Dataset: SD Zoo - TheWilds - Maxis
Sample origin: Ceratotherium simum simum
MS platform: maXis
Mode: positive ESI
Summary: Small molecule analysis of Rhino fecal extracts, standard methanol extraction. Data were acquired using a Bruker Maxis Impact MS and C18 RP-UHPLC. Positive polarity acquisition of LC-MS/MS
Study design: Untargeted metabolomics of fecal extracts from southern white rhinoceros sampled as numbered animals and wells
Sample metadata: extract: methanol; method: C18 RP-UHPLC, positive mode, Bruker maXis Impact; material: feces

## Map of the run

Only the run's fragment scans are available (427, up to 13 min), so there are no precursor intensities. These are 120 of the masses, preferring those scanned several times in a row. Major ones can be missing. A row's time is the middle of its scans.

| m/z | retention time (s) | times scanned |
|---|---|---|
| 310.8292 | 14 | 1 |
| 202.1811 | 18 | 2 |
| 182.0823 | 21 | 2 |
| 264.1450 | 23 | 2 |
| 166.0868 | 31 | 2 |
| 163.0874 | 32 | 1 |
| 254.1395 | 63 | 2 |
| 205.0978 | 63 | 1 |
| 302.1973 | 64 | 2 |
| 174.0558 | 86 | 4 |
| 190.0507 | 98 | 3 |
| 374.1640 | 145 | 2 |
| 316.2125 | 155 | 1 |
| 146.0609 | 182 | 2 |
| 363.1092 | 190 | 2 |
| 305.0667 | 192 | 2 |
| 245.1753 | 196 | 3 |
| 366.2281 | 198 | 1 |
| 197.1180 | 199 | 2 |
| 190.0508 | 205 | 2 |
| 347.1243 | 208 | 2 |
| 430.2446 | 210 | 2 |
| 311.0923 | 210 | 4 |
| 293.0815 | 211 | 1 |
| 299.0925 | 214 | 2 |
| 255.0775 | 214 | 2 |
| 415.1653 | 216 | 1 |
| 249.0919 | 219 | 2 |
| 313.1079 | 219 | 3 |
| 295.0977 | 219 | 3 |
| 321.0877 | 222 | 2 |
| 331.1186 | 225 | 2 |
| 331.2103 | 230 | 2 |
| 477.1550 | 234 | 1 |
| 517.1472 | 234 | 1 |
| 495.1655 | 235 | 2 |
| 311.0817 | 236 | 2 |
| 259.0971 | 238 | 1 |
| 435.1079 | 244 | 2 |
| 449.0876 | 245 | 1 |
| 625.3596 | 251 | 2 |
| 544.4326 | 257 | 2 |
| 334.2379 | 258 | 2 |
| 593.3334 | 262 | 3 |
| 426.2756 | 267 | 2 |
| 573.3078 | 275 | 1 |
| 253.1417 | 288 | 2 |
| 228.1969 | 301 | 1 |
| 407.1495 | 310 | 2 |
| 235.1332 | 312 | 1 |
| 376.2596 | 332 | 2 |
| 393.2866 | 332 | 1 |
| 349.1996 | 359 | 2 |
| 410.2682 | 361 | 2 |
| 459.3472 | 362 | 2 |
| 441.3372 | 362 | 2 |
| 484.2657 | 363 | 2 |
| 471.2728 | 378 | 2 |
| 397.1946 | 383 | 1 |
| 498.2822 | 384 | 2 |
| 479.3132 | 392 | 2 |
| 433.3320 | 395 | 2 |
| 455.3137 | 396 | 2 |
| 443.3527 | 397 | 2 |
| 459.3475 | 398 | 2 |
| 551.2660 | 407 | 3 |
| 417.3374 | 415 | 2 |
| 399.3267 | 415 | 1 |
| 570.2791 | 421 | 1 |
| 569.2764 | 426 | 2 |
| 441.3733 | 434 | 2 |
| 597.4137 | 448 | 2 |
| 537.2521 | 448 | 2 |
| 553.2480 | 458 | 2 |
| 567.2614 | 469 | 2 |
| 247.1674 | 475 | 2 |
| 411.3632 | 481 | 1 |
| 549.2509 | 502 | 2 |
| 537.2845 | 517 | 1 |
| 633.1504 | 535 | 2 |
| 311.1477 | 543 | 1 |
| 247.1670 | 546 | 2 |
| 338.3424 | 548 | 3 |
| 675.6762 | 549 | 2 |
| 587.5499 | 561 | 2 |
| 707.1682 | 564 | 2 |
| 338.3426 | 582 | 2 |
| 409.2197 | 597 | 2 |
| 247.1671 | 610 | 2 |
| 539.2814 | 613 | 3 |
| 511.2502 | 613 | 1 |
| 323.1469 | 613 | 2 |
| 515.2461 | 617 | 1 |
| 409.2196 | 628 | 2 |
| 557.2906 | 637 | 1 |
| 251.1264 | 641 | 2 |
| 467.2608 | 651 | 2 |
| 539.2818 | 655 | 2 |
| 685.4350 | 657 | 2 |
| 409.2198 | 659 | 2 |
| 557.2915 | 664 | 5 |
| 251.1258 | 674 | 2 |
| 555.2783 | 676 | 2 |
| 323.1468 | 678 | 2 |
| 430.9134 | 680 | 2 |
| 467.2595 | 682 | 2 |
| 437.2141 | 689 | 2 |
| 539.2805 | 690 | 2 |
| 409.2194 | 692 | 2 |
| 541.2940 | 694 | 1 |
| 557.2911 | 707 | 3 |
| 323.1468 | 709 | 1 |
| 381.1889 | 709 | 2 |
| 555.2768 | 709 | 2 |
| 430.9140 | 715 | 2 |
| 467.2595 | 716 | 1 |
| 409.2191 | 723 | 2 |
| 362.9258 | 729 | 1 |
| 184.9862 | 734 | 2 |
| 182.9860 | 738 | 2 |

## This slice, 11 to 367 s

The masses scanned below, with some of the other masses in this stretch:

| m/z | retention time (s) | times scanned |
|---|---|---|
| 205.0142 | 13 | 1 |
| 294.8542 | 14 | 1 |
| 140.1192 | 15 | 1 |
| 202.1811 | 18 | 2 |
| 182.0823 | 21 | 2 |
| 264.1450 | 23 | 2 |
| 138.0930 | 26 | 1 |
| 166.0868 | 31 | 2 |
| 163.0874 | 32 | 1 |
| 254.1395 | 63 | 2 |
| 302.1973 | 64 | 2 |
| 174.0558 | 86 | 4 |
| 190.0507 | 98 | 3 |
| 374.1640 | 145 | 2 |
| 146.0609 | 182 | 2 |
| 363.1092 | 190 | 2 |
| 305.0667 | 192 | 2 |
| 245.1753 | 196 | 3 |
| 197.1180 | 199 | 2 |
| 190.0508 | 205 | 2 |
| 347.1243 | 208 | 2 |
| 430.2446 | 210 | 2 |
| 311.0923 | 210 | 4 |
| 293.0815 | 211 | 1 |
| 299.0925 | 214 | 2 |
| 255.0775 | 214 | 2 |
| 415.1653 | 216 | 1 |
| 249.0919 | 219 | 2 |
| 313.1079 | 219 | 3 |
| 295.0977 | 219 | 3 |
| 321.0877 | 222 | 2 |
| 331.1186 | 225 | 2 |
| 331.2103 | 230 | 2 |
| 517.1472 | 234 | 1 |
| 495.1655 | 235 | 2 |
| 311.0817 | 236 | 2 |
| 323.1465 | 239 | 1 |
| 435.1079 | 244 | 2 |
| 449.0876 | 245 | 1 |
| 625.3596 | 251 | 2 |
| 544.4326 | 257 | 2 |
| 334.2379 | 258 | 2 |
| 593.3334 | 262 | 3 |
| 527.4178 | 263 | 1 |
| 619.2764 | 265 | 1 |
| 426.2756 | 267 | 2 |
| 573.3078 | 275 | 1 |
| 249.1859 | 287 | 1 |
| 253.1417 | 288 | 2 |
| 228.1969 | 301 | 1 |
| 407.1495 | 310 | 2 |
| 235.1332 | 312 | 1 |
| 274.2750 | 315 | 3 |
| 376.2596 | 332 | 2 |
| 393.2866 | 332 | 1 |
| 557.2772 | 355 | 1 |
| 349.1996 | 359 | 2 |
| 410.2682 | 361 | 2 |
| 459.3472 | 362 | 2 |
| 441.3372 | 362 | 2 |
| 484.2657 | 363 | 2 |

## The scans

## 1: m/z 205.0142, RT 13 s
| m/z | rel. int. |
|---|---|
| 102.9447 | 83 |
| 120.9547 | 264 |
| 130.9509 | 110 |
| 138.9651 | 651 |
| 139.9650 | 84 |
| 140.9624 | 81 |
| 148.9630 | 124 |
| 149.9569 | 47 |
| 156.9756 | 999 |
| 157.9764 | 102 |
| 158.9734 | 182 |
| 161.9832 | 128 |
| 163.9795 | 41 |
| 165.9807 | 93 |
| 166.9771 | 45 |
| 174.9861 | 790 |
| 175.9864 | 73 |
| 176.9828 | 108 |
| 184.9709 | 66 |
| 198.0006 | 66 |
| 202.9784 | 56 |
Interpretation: Reads as inorganic or metal-containing ion.

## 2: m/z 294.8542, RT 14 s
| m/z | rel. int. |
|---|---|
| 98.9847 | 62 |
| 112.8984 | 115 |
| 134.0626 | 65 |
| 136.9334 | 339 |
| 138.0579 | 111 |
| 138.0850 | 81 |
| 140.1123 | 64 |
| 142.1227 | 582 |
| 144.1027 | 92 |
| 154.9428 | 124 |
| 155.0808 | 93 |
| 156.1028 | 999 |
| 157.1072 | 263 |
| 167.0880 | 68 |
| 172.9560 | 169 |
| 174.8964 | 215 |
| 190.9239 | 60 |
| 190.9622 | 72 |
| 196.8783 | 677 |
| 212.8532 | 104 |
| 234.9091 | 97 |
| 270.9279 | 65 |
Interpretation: Reads as inorganic or metal-containing ion. A better scan would help confirm this.

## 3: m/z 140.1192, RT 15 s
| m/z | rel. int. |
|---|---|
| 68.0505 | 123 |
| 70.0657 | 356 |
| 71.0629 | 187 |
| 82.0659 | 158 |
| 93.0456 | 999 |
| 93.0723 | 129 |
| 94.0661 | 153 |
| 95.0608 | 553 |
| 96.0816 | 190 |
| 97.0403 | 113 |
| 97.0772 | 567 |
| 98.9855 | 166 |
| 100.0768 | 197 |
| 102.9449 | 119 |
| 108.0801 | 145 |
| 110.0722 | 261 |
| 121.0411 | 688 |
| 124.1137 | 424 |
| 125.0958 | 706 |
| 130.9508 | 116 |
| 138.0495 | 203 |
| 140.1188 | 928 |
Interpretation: Best ion formula, uncertain: C7H14N3+.

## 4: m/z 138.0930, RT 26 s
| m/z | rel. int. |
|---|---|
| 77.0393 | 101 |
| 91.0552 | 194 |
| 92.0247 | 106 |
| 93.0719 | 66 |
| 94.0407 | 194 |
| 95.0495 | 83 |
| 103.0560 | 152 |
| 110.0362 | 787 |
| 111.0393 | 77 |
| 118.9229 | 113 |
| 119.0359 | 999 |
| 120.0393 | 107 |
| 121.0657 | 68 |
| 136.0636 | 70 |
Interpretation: The ion is C8H12NO+. Much of the strong signal is not assigned to this ion.

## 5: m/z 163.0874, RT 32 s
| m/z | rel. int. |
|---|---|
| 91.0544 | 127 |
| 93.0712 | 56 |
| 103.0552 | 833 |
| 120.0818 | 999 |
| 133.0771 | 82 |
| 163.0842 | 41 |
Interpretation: Likely Aminorex, NC1=NCC(c2ccccc2)O1 (C9H10N2O, [M+H]+).
Annotated peaks:
- 133.0771 = C8H9N2+
- 120.0818 = C8H10N+
- 103.0552 = C8H7+
- 93.0712 = C7H9+
- 91.0544 = C7H7+ benzyl/tropylium
Ranked candidates for C9H10N2O [M+H]+:
- Aminorex, NC1=NCC(c2ccccc2)O1, p=0.73
- 4-phenyl-4,5-dihydro-1,3-oxazol-2-amine, NC1=NC(c2ccccc2)CO1, p=0.04
- other, p=0.23

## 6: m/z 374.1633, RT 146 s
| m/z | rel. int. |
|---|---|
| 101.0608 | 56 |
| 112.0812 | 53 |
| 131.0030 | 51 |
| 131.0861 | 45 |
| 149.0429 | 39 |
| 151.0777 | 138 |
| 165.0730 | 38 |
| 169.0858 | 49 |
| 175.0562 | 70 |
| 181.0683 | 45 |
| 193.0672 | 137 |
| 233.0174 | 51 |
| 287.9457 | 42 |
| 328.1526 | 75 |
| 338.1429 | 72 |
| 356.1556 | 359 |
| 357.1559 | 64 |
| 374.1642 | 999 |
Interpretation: Best ion formula, uncertain: C17H28NO6S+. A better scan would help confirm this.
Annotated peaks:
- 374.1642 = precursor
- 356.1556 = C17H26NO5S+
- 338.1429 = C17H24NO4S+
- 193.0672 = C14H9O+
- 181.0683 = C10H13OS+
- 169.0858 = C9H13O3+
- 165.0730 = C10H13S+
- 151.0777 = C9H11O2+
- 149.0429 = C9H9S+
- 131.0861 = C10H11+
- 101.0608 = C5H9O2+

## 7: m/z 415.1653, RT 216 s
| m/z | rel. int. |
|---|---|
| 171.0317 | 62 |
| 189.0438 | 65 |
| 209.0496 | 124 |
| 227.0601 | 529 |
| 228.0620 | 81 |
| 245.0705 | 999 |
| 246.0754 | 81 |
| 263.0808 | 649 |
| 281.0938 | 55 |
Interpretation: Candidate ion formulas, none certain: C25H23N2O4+ 0.23.

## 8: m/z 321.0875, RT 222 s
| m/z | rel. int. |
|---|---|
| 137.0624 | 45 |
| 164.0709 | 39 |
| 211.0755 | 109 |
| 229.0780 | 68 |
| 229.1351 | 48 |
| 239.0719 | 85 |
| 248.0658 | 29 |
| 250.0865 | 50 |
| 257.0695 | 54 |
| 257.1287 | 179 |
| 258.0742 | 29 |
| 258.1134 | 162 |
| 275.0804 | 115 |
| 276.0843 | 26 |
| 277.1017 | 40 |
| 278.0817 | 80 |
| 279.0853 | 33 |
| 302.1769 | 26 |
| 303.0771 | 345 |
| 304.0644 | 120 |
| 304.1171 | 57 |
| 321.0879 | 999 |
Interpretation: Likely formula C18H12N2O4 ([M+H]+, ion C18H13N2O4+). A better scan would help confirm this.
Annotated peaks:
- 321.0879 = precursor
- 304.0644 = C18H10NO4+
- 303.0771 = C18H11N2O3+
- 278.0817 = C17H12NO3+
- 250.0865 = C16H12NO2+
- 239.0719 = C15H11O3+
- 229.0780 = C16H9N2+
- 211.0755 = C14H11O2+

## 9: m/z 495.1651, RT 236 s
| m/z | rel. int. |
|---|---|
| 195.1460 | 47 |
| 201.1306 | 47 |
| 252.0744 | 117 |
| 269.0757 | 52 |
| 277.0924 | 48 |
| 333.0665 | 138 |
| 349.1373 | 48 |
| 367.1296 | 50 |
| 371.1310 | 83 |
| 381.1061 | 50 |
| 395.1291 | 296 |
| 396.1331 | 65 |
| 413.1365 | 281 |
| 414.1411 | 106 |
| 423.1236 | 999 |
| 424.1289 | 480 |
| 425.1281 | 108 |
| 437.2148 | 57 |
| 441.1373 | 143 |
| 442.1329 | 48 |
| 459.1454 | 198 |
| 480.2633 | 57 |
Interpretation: Best ion formula, uncertain: C27H27O9+. This ion alone may not settle the call.
Annotated peaks:
- 459.1454 = C27H23O7+
- 441.1373 = C27H21O6+
- 423.1236 = C27H19O5+
- 395.1291 = C26H19O4+
- 371.1310 = C24H19O4+
- 277.0924 = C11H17O8+

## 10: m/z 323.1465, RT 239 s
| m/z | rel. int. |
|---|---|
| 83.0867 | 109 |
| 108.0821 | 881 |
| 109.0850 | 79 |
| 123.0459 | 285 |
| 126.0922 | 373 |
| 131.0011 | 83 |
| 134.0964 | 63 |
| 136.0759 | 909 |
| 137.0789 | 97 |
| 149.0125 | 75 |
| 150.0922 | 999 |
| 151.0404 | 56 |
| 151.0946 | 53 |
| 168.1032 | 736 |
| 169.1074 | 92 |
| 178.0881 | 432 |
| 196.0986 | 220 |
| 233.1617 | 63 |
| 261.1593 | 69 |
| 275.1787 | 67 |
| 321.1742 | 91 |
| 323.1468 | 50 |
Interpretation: Fragments with one fitting formula: 108.0821 C7H10N+, 83.0867 C6H11+. Candidate ion formulas, none certain: C12H23N2O8+ 0.15.

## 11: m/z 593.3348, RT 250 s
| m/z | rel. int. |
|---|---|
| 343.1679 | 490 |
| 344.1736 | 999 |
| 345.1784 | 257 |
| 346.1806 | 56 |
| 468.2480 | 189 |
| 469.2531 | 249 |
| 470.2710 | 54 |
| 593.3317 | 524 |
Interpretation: Likely formula C33H44N4O6 ([M+H]+, ion C33H45N4O6+).
Annotated peaks:
- 593.3317 = precursor
- 469.2531 = C30H33N2O3+
- 468.2480 = C26H34N3O5+
- 343.1679 = C19H23N2O4+
Ranked candidates for C33H44N4O6 [M+H]+:
- CCC1=C(C)C(Cc2[nH]c(C=C3N=C(CC4NC(=O)C(C)C4CC)C(C)=C3CCC(=O)O)c(CCC(=O)O)c2C)NC1=O (in silico), p=0.16
- other, p=0.84

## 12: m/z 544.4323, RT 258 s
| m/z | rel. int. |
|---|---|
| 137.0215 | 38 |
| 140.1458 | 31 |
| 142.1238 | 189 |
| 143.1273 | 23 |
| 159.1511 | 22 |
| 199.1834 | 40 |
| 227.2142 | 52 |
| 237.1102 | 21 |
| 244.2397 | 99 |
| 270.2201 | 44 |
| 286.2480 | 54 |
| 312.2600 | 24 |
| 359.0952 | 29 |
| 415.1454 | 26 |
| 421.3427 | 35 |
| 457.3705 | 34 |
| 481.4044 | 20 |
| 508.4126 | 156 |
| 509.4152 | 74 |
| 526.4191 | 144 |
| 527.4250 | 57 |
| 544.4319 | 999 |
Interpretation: Mass differences fit 2 H2O to 508.4126.

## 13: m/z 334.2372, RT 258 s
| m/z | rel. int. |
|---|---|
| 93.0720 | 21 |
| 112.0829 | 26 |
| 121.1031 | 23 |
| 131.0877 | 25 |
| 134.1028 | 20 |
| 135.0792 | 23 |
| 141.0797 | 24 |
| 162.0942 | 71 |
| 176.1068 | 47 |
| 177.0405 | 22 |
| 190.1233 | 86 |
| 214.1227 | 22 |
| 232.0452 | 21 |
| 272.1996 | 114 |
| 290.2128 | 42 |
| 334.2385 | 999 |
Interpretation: The ion is C20H32NO3+. A better scan would help confirm this.

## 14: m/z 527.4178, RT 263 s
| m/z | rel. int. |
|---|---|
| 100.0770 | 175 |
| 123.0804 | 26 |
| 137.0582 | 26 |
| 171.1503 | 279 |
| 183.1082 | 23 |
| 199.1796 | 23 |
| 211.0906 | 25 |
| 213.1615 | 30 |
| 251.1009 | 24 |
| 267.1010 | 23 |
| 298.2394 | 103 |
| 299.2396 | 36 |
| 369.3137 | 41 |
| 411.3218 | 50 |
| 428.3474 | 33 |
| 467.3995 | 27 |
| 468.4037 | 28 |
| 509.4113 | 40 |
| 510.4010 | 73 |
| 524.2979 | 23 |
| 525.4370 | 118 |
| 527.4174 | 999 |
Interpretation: Best ion formula, uncertain: C28H55N4O5+.
Annotated peaks:
- 527.4174 = precursor
- 509.4113 = C28H53N4O4+
- 467.3995 = C26H51N4O3+
- 428.3474 = C23H46N3O4+
- 411.3218 = C23H43N2O4+
- 369.3137 = C21H41N2O3+
- 298.2394 = C17H32NO3+
- 213.1615 = C11H21N2O2+
- 171.1503 = C9H19N2O+
- 123.0804 = C8H11O+
- 100.0770 = C5H10NO+

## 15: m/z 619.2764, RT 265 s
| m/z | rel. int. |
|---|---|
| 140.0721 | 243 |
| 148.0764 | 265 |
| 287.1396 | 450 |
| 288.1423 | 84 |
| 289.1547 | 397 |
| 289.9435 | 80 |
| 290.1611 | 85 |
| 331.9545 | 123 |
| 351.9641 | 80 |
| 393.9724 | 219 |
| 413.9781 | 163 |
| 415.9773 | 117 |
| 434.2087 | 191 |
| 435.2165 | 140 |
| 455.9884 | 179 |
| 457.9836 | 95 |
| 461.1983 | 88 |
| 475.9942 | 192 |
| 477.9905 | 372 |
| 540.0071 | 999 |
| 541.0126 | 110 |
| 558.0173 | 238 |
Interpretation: Likely formula C33H38N4O8 ([M+H]+, ion C33H39N4O8+). Much of the strong signal is not assigned to this ion.

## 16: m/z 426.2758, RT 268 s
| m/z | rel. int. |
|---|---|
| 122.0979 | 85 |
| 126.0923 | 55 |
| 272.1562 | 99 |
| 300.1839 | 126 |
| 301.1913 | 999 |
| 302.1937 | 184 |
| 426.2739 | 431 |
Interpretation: Best ion formula, uncertain: C25H36N3O3+.
Annotated peaks:
- 426.2739 = precursor
- 301.1913 = C18H25N2O2+
- 126.0923 = C7H12NO+
- 122.0979 = C8H12N+

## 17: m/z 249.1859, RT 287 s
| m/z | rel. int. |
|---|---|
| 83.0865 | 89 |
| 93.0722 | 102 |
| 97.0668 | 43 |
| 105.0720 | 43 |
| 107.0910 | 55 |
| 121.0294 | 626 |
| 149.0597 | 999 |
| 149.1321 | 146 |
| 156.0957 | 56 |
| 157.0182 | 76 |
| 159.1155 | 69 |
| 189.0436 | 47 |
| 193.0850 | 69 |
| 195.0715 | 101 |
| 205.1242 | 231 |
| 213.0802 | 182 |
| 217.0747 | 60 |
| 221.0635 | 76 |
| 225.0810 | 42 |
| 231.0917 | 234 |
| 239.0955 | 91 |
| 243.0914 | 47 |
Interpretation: Best ion formula, uncertain: C16H25O2+.
Annotated peaks:
- 205.1242 = C13H17O2+
- 149.1321 = C11H17+
- 149.0597 = C9H9O2+
- 121.0294 = C7H5O2+
- 97.0668 = C6H9O+
- 83.0865 = C6H11+

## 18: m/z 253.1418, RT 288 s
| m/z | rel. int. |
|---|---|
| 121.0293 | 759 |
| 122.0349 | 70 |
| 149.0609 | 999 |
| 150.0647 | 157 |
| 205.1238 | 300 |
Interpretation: The ion is C12H22NaO4+. This ion alone may not settle the call.

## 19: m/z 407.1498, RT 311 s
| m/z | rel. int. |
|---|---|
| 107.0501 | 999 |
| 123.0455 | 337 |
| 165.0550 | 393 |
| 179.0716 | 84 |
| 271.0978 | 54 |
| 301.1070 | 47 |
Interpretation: Likely formula C24H22O6 ([M+H]+, ion C24H23O6+).
Annotated peaks:
- 301.1070 = C17H17O5+
- 271.0978 = C16H15O4+
- 179.0716 = C10H11O3+
- 165.0550 = C9H9O3+
- 107.0501 = C7H7O+

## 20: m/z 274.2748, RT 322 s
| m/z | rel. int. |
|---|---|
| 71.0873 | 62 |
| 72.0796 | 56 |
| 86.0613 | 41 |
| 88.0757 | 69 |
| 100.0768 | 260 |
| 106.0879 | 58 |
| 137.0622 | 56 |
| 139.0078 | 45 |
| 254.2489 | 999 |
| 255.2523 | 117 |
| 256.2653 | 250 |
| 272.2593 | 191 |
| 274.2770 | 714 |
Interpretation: The ion is C16H36NO2+.

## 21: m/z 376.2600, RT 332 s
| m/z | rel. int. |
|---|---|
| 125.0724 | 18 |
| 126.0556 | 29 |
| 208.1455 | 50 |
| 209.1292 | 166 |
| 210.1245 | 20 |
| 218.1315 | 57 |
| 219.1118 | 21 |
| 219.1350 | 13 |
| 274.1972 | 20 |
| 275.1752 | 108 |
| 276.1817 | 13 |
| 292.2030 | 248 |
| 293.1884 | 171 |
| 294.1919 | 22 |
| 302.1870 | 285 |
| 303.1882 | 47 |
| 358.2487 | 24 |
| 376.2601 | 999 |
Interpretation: Likely CC(C)(C)C(=O)Nc1cc(NC(=O)C(C)(C)C)cc(NC(=O)C(C)(C)C)c1 (C21H33N3O3, [M+H]+).
Annotated peaks:
- 376.2601 = precursor
- 358.2487 = C21H32N3O2+
- 302.1870 = C17H24N3O2+
- 293.1884 = C16H25N2O3+
- 292.2030 = C16H26N3O2+
- 275.1752 = C16H23N2O2+
- 210.1245 = C10H16N3O2+
- 209.1292 = C11H17N2O2+
- 208.1455 = C11H18N3O+
- 126.0556 = C6H8NO2+
- 125.0724 = C6H9N2O+
Ranked candidates for C21H33N3O3 [M+H]+:
- CC(C)(C)C(=O)Nc1cc(NC(=O)C(C)(C)C)cc(NC(=O)C(C)(C)C)c1, p=0.70
- other, p=0.30

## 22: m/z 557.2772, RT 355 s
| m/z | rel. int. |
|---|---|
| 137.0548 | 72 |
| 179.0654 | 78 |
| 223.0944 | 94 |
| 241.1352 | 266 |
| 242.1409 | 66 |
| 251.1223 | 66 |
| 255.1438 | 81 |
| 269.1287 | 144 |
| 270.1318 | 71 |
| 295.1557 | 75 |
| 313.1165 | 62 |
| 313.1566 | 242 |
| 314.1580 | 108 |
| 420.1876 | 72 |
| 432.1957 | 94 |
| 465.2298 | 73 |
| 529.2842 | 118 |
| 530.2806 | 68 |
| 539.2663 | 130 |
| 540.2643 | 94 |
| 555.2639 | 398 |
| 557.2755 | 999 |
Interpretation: Best ion formula, uncertain: C32H37N4O5+. A better scan would help confirm this.
Annotated peaks:
- 557.2755 = precursor
- 539.2663 = C32H35N4O4+
- 529.2842 = C31H37N4O4+
- 465.2298 = C29H29N4O2+
- 313.1566 = C18H21N2O3+
- 269.1287 = C16H17N2O2+
- 241.1352 = C15H17N2O+

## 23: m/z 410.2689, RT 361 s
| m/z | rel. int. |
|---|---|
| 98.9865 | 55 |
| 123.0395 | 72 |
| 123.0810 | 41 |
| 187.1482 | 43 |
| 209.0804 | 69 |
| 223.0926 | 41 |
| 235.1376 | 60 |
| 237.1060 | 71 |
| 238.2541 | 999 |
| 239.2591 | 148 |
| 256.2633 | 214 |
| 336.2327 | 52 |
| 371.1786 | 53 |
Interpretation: Likely formula C19H40NO6P ([M+H]+, ion C19H41NO6P+).
Annotated peaks:
- 336.2327 = C16H35NO4P+
- 256.2633 = C16H34NO+
- 238.2541 = C16H32N+
- 187.1482 = C14H19+
- 123.0810 = C8H11O+

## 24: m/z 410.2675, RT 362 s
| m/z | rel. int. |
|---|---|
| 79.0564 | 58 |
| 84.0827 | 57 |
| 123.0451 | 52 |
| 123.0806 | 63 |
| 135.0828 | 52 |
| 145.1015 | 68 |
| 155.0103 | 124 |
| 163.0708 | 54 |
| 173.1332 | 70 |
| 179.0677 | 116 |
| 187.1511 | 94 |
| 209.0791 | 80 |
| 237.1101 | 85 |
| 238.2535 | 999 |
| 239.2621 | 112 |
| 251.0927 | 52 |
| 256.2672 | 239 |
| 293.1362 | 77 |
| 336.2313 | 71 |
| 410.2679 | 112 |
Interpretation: Likely formula C19H40NO6P ([M+H]+, ion C19H41NO6P+).
Annotated peaks:
- 410.2679 = precursor
- 336.2313 = C16H35NO4P+
- 256.2672 = C16H34NO+
- 238.2535 = C16H32N+
- 173.1332 = C13H17+
- 155.0103 = C3H8O5P+
- 145.1015 = C11H13+
- 123.0806 = C8H11O+
- 84.0827 = C5H10N+

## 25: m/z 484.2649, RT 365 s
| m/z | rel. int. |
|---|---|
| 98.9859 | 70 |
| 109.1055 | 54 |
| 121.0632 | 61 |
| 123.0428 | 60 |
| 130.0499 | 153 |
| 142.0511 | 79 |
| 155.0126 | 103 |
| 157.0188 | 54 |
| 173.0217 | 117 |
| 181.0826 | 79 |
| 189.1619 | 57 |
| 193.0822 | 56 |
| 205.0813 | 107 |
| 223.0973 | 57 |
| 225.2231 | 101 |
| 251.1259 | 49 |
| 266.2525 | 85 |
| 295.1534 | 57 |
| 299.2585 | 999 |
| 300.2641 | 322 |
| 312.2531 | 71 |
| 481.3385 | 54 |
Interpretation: A weak lead: LPS 15:0, C21H42NO9P, [M+H]+.
Annotated peaks:
- 312.2531 = C18H34NO3+
- 299.2585 = C18H35O3+
- 225.2231 = C15H29O+
- 223.0973 = C12H15O4+
- 173.0217 = C3H10O6P+
- 142.0511 = C6H8NO3+
- 130.0499 = C5H8NO3+
- 98.9859 = H4O4P+

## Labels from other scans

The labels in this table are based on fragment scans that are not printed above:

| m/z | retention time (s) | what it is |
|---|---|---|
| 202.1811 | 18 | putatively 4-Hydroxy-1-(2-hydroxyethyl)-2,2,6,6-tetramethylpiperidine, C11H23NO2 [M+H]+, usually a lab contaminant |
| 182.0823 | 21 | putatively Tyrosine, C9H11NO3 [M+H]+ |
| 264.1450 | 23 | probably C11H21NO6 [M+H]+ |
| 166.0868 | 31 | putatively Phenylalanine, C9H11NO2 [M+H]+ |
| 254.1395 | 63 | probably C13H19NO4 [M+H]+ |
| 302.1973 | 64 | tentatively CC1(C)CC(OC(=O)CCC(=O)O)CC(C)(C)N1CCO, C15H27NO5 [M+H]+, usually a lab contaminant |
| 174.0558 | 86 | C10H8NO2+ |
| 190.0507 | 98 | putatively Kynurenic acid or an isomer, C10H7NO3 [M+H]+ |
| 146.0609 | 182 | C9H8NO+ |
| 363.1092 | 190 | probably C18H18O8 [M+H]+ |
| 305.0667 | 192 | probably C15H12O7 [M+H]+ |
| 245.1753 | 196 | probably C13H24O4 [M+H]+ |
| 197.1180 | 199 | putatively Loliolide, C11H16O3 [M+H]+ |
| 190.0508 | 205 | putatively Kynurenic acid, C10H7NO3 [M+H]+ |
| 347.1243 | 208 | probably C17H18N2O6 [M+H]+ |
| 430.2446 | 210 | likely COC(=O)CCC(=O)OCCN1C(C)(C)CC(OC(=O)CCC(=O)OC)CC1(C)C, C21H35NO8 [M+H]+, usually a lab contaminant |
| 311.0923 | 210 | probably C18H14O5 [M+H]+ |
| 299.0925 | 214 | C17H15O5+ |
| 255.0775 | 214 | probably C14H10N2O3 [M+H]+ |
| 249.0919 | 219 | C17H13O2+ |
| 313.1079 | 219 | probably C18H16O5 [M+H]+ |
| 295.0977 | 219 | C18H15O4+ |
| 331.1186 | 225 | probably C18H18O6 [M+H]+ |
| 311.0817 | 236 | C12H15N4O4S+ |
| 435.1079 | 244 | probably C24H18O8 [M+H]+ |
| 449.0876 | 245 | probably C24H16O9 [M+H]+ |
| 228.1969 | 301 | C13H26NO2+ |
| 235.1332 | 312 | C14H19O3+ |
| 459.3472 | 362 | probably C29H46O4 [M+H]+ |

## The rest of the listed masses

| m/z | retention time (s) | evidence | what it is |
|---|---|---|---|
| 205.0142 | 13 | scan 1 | probably an inorganic or metal-containing ion |
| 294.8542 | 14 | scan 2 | probably an inorganic or metal-containing ion |
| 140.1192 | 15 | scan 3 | tentatively C7H14N3+ |
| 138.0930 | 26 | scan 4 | probably C8H12NO+ (the spectrum may be mixed) |
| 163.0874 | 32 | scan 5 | likely Aminorex, C9H10N2O [M+H]+ |
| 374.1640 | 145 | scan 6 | tentatively C17H28NO6S+ |
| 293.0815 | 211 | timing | probably [M+H-H2O]+ of the molecule that gives 311.0923 (C18H14O5) |
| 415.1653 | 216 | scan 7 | unassigned |
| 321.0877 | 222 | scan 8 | probably C18H12N2O4 [M+H]+ |
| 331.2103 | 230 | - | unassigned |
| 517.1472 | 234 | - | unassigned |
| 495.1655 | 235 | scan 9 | tentatively C27H27O9+ |
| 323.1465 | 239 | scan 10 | unassigned |
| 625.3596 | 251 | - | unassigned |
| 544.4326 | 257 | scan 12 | unassigned |
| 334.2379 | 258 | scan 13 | probably C20H32NO3+ |
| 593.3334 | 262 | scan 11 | probably C33H44N4O6 [M+H]+ |
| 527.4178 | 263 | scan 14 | tentatively C28H55N4O5+ |
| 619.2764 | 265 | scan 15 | probably C33H38N4O8 [M+H]+ (the spectrum may be mixed) |
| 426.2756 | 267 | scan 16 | tentatively C25H36N3O3+ |
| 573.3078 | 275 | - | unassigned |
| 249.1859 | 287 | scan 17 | tentatively C16H25O2+ |
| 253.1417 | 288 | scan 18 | probably C12H22NaO4+ |
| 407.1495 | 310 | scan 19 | probably C24H22O6 [M+H]+ |
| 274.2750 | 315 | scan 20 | probably C16H36NO2+ |
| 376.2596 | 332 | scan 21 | likely CC(C)(C)C(=O)Nc1cc(NC(=O)C(C)(C)C)cc(NC(=O)C(C)(C)C)c1, C21H33N3O3 [M+H]+, usually a lab contaminant |
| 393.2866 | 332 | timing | probably [M+NH4]+ of the molecule that gives 376.2596 (C21H33N3O3), usually a lab contaminant |
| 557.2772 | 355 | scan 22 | tentatively C32H37N4O5+ |
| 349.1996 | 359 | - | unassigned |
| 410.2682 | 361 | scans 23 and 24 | probably C19H40NO6P [M+H]+ |
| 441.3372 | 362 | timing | probably [M+H-H2O]+ of the molecule that gives 459.3472 (C29H46O4) |
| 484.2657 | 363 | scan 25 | tentatively LPS 15:0, C21H42NO9P [M+H]+ |

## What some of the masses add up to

- At 210 s, 2 masses probably come from one molecule, C18H14O5: 311.0923 [M+H]+ and 293.0815 [M+H-H2O]+.
- At 332 s, 2 masses probably come from one molecule, likely CC(C)(C)C(=O)Nc1cc(NC(=O)C(C)(C)C)cc(NC(=O)C(C)(C)C)c1 (C21H33N3O3), usually a lab contaminant: 376.2596 [M+H]+ and 393.2866 [M+NH4]+.
- At 362 s, 2 masses probably come from one molecule, C29H46O4: 459.3472 [M+H]+ and 441.3372 [M+H-H2O]+.